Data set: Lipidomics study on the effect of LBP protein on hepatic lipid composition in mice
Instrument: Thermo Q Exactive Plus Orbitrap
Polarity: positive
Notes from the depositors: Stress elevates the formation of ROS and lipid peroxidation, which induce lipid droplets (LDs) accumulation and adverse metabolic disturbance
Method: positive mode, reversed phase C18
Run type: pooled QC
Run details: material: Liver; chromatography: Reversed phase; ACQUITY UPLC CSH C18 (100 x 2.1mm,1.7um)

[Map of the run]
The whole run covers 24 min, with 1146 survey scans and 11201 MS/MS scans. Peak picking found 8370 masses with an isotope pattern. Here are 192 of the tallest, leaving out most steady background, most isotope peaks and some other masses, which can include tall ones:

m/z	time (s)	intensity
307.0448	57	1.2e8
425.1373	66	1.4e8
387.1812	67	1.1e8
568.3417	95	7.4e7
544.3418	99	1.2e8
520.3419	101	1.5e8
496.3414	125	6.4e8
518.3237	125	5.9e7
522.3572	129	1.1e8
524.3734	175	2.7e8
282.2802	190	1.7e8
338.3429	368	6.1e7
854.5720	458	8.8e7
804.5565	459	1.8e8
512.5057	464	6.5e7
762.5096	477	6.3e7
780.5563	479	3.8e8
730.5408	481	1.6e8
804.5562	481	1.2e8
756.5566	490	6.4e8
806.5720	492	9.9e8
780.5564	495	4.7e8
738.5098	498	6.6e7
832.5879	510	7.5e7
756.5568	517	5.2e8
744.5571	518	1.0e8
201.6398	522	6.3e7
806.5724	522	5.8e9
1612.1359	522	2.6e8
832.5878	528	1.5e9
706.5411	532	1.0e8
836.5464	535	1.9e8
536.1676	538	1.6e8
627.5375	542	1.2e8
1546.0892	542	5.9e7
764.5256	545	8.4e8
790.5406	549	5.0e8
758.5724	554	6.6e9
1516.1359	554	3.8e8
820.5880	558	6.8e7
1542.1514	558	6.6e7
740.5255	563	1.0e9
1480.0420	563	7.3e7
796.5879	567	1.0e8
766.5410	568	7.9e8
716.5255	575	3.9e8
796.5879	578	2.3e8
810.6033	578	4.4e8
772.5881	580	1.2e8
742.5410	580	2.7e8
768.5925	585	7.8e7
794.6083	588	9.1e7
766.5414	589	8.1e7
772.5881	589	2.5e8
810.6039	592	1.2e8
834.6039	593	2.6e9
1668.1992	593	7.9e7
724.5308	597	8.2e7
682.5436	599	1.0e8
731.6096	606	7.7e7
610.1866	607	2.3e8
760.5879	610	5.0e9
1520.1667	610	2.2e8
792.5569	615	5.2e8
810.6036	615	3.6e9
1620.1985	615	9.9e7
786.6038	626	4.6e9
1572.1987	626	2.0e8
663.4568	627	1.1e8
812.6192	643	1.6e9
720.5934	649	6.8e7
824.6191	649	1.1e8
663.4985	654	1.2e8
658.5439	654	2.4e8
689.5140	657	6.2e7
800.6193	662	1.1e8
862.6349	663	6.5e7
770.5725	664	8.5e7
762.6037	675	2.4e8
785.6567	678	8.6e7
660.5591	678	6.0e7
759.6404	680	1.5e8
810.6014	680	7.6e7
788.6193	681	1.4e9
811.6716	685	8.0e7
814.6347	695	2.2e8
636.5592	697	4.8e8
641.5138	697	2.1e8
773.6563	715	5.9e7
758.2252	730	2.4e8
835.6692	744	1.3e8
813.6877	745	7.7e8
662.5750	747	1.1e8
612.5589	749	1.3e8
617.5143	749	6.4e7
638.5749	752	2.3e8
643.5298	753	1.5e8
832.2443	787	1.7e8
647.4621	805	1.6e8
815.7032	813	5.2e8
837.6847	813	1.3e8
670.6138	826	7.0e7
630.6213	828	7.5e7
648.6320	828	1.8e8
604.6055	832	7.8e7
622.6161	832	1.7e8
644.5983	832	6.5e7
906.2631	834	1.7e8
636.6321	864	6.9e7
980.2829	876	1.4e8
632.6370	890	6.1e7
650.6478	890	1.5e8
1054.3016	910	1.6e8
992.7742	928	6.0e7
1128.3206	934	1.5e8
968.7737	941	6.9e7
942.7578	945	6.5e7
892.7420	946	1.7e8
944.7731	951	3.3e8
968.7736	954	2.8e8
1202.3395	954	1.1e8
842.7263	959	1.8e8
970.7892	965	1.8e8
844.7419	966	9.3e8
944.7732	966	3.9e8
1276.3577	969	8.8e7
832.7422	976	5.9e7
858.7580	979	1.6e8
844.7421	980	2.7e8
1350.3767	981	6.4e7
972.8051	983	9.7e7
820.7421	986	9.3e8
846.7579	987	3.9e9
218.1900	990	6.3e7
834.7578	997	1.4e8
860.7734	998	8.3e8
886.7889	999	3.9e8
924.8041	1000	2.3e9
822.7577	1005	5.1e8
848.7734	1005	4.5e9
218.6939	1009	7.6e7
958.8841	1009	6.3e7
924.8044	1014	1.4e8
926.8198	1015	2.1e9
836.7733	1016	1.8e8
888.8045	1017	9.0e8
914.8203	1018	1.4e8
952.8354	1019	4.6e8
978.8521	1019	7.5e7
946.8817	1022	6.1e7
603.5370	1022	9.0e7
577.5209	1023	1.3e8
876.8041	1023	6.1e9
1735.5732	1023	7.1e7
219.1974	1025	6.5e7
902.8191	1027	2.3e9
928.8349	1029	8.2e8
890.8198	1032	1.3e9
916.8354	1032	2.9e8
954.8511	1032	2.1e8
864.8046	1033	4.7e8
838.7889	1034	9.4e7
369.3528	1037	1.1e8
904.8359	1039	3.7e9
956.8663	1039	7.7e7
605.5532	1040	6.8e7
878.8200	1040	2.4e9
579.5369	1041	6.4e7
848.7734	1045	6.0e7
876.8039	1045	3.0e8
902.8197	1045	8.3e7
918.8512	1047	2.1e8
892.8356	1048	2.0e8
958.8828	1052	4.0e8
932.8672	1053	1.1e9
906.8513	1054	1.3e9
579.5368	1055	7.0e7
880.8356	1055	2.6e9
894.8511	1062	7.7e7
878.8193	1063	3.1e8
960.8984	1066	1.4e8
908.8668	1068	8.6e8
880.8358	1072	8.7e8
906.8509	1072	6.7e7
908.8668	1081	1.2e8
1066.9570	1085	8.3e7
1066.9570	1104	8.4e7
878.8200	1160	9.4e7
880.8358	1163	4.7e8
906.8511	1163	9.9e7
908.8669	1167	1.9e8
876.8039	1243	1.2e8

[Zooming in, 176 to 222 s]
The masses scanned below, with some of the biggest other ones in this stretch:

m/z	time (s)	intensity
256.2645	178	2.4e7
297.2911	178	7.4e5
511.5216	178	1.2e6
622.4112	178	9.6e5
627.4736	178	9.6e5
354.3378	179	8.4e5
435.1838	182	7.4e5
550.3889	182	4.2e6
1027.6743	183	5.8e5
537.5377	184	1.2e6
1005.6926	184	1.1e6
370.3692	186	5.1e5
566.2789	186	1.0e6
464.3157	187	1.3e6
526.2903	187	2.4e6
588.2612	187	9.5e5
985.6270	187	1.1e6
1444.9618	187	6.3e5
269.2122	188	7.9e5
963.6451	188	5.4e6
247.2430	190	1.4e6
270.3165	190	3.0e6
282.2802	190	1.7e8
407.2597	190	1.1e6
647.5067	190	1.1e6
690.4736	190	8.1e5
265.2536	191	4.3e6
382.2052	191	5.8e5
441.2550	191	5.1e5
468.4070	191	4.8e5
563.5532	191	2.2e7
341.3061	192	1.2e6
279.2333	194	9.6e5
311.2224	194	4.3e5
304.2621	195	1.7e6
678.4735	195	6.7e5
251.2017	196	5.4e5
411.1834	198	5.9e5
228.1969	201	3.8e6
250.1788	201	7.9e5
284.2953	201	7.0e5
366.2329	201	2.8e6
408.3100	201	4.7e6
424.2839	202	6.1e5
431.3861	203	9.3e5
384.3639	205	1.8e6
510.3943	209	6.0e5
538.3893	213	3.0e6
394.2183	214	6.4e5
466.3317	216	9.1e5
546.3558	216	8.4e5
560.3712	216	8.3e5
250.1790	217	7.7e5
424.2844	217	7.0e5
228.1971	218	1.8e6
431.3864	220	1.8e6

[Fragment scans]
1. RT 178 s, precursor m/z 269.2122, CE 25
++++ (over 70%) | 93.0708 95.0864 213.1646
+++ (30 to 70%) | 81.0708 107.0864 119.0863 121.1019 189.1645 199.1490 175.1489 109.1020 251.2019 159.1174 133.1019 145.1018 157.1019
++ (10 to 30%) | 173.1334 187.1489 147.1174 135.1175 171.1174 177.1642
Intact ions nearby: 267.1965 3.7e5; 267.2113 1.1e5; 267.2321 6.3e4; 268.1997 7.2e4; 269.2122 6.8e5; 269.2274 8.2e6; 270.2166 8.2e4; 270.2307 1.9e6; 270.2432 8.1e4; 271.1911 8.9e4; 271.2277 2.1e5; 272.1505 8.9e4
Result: Ion formula probably C16H29O3+. The spectrum may be mixed.
Assigned peaks: 81.0708 = C6H9+; 93.0708 = C7H9+; 95.0864 = C7H11+; 107.0864 = C8H11+; 109.1020 = C8H13+; 119.0863 = C9H11+; 121.1019 = C9H13+; 133.1019 = C10H13+; 135.1175 = C10H15+; 145.1018 = C11H13+; 147.1174 = C11H15+; 171.1174 = C13H15+; 173.1334 = C13H17+; 175.1489 = C13H19+; 177.1642 = C13H21+; 187.1489 = C14H19+; 189.1645 = C14H21+; 199.1490 = C15H19+; 251.2019 = C16H27O2+

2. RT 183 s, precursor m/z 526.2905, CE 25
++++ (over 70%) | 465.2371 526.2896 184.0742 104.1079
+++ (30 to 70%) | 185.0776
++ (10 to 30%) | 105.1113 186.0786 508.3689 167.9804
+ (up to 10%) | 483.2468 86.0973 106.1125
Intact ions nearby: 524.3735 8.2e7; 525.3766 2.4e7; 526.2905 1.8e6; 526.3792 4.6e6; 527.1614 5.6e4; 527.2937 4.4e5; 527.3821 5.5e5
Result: Small ions: 104.1079 C5H14NO+, 86.0973 C5H12N+. Often a marker: 104.1079 (choline); isomers are possible. The spectrum may be mixed.

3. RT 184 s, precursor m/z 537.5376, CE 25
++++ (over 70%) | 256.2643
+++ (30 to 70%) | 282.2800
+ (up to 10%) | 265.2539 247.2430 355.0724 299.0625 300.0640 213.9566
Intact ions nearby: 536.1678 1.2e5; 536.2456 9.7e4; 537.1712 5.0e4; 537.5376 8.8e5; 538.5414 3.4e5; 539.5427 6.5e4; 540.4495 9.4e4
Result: C34H69N2O2+; most likely C34H68N2O2 as [M+H]+. No structure assigned.

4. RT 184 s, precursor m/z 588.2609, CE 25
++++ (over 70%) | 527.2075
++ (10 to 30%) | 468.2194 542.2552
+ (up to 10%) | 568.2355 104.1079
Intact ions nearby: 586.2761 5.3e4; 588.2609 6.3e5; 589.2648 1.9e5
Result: Formula candidates: C32H39NNaO8+, score 0.10.

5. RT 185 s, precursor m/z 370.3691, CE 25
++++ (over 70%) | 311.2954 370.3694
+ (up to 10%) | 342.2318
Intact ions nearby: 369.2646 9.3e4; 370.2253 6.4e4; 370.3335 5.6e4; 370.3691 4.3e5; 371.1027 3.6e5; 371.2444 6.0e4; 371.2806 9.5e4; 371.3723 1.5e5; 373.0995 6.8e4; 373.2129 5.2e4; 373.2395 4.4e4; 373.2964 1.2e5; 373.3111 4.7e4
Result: The ion is C23H48NO2+. A better scan would help confirm this.

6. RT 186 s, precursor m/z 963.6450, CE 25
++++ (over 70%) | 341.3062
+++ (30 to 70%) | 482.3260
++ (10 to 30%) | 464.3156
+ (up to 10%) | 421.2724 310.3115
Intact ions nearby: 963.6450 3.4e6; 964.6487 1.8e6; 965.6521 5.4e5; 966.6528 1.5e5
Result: The ion is C46H97N2O14P2+.

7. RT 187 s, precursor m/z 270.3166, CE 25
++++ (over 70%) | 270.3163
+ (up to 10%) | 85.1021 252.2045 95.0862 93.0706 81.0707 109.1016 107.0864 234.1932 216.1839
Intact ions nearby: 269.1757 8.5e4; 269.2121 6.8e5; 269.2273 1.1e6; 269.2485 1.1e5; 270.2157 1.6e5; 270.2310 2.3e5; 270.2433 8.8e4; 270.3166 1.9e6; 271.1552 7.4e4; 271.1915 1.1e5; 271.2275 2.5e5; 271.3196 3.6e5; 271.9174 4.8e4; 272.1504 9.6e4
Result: The ion is C18H40N+.

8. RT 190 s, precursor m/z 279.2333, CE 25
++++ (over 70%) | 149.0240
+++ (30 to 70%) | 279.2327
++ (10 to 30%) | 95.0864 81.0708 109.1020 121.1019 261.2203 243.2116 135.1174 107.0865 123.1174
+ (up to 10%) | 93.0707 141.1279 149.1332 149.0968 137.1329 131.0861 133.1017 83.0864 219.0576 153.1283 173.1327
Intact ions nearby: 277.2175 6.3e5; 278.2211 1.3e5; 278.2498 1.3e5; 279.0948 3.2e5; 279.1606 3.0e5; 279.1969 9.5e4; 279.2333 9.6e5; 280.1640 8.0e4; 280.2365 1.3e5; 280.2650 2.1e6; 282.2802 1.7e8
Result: The ion is C18H31O2+.

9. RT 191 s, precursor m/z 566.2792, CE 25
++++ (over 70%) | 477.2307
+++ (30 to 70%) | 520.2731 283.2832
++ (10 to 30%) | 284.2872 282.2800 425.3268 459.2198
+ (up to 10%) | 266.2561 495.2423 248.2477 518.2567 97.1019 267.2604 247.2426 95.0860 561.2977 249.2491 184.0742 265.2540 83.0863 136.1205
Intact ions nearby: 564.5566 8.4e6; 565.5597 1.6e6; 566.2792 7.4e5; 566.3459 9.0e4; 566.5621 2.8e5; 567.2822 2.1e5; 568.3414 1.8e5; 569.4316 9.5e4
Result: Small ions: 97.1019 C7H13+, 95.0860 C7H11+.

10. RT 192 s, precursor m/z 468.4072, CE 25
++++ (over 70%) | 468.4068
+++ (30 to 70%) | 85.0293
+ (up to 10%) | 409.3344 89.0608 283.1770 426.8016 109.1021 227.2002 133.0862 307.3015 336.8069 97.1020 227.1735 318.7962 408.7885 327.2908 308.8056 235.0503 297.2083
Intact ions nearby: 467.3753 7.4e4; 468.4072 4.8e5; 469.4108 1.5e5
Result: Ion formula probably C28H54NO4+. Likely class: Fatty Acyls.
Assigned peaks: 85.0293 = C4H5O2+; 97.1020 = C7H13+; 109.1021 = C8H13+; 297.2083 = C17H29O4+; 307.3015 = C21H39O+; 327.2908 = C20H39O3+; 409.3344 = C25H45O4+; 468.4068 = C28H54NO4+ precursor

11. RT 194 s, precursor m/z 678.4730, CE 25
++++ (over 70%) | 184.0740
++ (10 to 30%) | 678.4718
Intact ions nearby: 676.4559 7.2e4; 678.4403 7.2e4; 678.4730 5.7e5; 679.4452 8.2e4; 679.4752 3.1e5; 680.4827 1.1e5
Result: Ion formula probably C35H69NO9P+. Likely class: Glycerophospholipids.
Assigned peaks: 184.0740 = C5H15NO4P+; 678.4718 = C35H69NO9P+ precursor

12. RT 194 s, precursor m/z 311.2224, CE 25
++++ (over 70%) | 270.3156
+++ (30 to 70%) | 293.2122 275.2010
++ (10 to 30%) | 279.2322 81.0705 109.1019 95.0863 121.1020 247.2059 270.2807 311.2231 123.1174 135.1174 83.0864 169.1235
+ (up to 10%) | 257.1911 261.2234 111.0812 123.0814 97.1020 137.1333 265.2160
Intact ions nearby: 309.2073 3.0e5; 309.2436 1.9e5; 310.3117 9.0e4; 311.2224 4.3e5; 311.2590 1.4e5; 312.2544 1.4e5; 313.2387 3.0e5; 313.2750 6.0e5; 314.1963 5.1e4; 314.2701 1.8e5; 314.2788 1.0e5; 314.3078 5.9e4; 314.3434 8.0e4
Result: The ion is C18H31O4+.

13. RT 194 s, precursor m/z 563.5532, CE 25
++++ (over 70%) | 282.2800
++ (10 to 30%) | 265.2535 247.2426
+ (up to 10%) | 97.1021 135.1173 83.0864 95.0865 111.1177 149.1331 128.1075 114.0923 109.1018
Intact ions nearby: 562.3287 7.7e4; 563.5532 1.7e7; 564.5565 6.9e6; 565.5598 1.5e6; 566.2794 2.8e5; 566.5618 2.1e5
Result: The ion is C36H71N2O2+.

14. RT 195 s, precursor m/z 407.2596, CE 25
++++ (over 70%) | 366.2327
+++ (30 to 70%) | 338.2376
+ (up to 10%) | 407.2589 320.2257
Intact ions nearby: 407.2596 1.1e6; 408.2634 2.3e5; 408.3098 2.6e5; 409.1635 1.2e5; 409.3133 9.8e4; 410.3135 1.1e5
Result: Formula candidates: C19H39N2O5S+, score 0.09.

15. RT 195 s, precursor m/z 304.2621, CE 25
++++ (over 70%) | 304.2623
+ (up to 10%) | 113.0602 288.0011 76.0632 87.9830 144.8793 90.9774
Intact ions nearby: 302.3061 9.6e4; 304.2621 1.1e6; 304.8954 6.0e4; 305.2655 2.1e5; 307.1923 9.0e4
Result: The ion is C18H35NNaO+. Another ion of the same compound would help confirm this.

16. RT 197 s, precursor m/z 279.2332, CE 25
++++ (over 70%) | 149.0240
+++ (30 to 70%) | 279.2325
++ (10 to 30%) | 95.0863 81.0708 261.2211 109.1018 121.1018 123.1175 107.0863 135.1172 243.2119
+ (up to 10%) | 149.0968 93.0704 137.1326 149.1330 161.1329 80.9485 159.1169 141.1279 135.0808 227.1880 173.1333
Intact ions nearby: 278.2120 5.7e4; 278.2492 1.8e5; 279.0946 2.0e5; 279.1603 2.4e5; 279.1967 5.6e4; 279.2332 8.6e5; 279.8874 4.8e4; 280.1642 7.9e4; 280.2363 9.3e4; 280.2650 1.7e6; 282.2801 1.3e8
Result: The ion is C18H31O2+. Likely class: Fatty Acyls.
Assigned peaks: 81.0708 = C6H9+; 93.0704 = C7H9+; 95.0863 = C7H11+; 107.0863 = C8H11+; 109.1018 = C8H13+; 121.1018 = C9H13+; 123.1175 = C9H15+; 135.0808 = C9H11O+; 135.1172 = C10H15+; 137.1326 = C10H17+; 141.1279 = C9H17O+; 149.0968 = C10H13O+; 149.1330 = C11H17+; 161.1329 = C12H17+; 243.2119 = C18H27+; 279.2325 = C18H31O2+ precursor

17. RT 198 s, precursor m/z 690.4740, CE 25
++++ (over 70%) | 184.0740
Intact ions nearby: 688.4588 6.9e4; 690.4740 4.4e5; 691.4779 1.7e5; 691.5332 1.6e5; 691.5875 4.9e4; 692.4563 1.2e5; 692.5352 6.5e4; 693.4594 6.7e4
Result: Formula candidates: C36H69NO9P+, score 0.81. The first would be C36H68NO9P as [M+H]+.

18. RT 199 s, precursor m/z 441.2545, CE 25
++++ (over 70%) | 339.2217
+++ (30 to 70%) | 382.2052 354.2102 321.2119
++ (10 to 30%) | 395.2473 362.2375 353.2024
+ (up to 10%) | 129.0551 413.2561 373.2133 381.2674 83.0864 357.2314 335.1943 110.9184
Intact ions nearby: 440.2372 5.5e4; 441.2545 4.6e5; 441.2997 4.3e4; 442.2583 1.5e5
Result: Formula candidates: C21H37N4O4S+, score 0.09. Small ions: 83.0864 C6H11+.

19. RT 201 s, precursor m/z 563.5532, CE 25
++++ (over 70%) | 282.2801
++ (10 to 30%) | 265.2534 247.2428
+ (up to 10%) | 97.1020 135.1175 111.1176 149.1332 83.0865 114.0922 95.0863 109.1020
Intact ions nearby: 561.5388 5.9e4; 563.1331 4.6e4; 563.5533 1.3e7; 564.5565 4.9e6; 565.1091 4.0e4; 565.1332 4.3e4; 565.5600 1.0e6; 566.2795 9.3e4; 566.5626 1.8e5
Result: Elutes with scan 15, and together they fit one molecule, C18H35NO, as [M+Na]+ there and [2M+H]+ here. So this ion is probably C36H71N2O2+.

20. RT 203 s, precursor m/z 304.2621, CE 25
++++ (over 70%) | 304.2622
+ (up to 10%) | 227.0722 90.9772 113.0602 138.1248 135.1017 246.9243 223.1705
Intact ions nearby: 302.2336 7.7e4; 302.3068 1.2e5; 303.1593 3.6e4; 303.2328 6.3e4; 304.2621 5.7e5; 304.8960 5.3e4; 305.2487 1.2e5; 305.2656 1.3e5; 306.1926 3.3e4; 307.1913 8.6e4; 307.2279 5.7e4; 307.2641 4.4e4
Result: The ion is C18H35NNaO+. Another ion of the same compound would help confirm this.

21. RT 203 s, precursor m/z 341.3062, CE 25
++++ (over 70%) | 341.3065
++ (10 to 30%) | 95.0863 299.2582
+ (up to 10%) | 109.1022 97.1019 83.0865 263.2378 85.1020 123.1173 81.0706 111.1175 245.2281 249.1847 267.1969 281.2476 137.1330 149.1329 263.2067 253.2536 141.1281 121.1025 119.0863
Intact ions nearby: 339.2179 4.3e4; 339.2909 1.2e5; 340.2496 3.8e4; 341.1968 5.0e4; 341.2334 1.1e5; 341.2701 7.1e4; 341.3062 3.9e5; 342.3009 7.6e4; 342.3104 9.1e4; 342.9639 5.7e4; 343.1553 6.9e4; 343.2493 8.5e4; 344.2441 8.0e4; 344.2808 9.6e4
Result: Likely the lipid MG 18:0 (C21H42O4, [M+H-H2O]+).
Assigned peaks: 81.0706 = C6H9+; 83.0865 = C6H11+; 85.1020 = C6H13+; 95.0863 = C7H11+; 97.1019 = C7H13+; 109.1022 = C8H13+; 111.1175 = C8H15+; 119.0863 = C9H11+; 121.1025 = C9H13+; 123.1173 = C9H15+; 137.1330 = C10H17+; 141.1281 = C9H17O+; 149.1329 = C11H17+; 245.2281 = C18H29+; 253.2536 = C17H33O+; 341.3065 = C21H41O3+ precursor

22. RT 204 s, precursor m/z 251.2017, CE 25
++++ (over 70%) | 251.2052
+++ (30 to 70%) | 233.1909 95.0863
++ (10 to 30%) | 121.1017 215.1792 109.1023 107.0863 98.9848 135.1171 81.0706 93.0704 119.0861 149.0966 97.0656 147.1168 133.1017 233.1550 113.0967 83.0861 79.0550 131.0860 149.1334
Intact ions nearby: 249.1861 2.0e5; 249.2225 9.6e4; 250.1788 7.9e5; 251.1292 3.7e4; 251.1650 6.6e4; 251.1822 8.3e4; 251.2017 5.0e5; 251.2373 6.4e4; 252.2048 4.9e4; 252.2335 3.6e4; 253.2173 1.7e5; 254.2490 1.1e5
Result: Formula candidates: C16H27O2+, score 0.94. Under C16H27O2+: fragment formulas: 233.1909 C16H25O+, 149.1334 C11H17+, 149.0966 C10H13O+, 135.1171 C10H15+, 133.1017 C10H13+, 131.0860 C10H11+, 121.1017 C9H13+, 119.0861 C9H11+, 113.0967 C7H13O+, 109.1023 C8H13+, 107.0863 C8H11+, 97.0656 C6H9O+, 95.0863 C7H11+, 93.0704 C7H9+, 83.0861 C6H11+, 81.0706 C6H9+, 79.0550 C6H7+. Neutral losses: H2O to 233.1909.

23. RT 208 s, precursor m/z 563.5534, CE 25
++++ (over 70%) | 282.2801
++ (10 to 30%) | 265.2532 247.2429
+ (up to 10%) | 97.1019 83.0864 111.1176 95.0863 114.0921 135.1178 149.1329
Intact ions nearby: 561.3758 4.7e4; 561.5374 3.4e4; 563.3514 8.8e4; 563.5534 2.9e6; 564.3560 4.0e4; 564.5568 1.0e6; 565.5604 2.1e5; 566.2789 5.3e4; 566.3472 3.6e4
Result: This mass peaks at the same time as that of scan 15, and together they fit one molecule, C18H35NO, as [M+Na]+ there and [2M+H]+ here. That would make the ion C36H71N2O2+.

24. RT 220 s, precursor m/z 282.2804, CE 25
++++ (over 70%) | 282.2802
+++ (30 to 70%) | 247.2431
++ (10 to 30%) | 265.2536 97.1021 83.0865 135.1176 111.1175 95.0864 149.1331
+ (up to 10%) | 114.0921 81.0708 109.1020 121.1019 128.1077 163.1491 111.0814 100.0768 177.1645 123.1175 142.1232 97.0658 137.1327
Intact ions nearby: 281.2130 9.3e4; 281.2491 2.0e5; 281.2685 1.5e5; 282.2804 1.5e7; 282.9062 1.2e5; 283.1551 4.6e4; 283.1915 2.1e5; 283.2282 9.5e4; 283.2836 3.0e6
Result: This mass peaks at the same time as that of scan 15, and the two masses fit one molecule, C18H35NO, as [M+Na]+ there and [M+H]+ here. Tentatively the lipid FA 18:1 amide (C18H35NO, [M+H]+).
Assigned peaks: 81.0708 = C6H9+; 83.0865 = C6H11+; 95.0864 = C7H11+; 97.0658 = C6H9O+; 97.1021 = C7H13+; 100.0768 = C5H10NO+; 109.1020 = C8H13+; 111.0814 = C7H11O+; 111.1175 = C8H15+; 114.0921 = C6H12NO+; 121.1019 = C9H13+; 123.1175 = C9H15+; 128.1077 = C7H14NO+; 135.1176 = C10H15+; 137.1327 = C10H17+; 142.1232 = C8H16NO+; 149.1331 = C11H17+; 247.2431 = C18H31+; 265.2536 = C18H33O+; 282.2802 = C18H36NO+ precursor

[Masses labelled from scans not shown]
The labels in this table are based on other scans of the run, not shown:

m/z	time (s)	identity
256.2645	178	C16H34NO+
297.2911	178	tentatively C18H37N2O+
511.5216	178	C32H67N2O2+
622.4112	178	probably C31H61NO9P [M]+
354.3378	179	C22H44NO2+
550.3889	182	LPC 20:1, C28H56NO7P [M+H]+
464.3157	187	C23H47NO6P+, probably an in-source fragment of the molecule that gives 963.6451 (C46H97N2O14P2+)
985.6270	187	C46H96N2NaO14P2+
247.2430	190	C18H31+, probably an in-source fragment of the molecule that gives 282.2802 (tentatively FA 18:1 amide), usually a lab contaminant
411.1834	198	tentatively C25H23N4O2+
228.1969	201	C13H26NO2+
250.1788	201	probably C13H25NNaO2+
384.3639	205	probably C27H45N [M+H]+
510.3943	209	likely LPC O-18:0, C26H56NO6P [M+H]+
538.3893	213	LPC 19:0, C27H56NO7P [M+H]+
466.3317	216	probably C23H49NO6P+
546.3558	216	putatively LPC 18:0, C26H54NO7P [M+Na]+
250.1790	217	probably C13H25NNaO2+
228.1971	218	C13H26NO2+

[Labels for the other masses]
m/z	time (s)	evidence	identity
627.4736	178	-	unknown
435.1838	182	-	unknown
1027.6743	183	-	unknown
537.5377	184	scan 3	probably C34H68N2O2 [M+H]+
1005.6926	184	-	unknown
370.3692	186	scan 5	probably C23H48NO2+
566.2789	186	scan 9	unknown
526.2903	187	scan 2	unknown
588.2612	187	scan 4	unknown
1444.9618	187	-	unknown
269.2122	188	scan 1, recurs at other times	tentatively C16H29O3+ (the spectrum may be mixed) (perhaps background, or a peak's tail)
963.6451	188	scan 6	probably C46H97N2O14P2+
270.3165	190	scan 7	probably C18H40N+
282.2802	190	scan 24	tentatively FA 18:1 amide, C18H35NO [M+H]+, usually a lab contaminant
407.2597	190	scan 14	unknown
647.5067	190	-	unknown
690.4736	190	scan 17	unknown
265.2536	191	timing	probably [M+H-NH3]+ of the molecule that gives 282.2802 (tentatively FA 18:1 amide), usually a lab contaminant
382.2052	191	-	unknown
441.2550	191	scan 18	unknown
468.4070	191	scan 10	tentatively C28H54NO4+
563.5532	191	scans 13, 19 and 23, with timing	probably [2M+H]+ of the molecule that gives 282.2802 (tentatively FA 18:1 amide), usually a lab contaminant
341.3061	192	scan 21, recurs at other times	likely MG 18:0, C21H42O4 [M+H-H2O]+ (perhaps background, or a peak's tail)
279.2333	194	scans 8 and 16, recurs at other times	probably C18H31O2+ (perhaps background, or a peak's tail)
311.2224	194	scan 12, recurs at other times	probably C18H31O4+ (perhaps background, or a peak's tail)
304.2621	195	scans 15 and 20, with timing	probably [M+Na]+ of the molecule that gives 282.2802 (tentatively FA 18:1 amide), usually a lab contaminant
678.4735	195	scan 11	tentatively C35H69NO9P+
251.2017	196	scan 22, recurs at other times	unknown (perhaps background, or a peak's tail)
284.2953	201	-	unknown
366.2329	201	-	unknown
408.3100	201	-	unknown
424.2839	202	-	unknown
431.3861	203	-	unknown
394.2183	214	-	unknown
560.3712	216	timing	probably [M+Na]+ of the molecule that gives 538.3893 (LPC 19:0)
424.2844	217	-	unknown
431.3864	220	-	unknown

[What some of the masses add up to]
- At 190 s, 5 masses probably come from one molecule, tentatively FA 18:1 amide (C18H35NO), usually a lab contaminant: 282.2802 [M+H]+, 304.2621 [M+Na]+, 563.5532 [2M+H]+, 265.2536 [M+H-NH3]+ and 247.2430 fragment.
- At 213 s, 2 masses probably come from one molecule, LPC 19:0 (C27H56NO7P): 538.3893 [M+H]+ and 560.3712 [M+Na]+.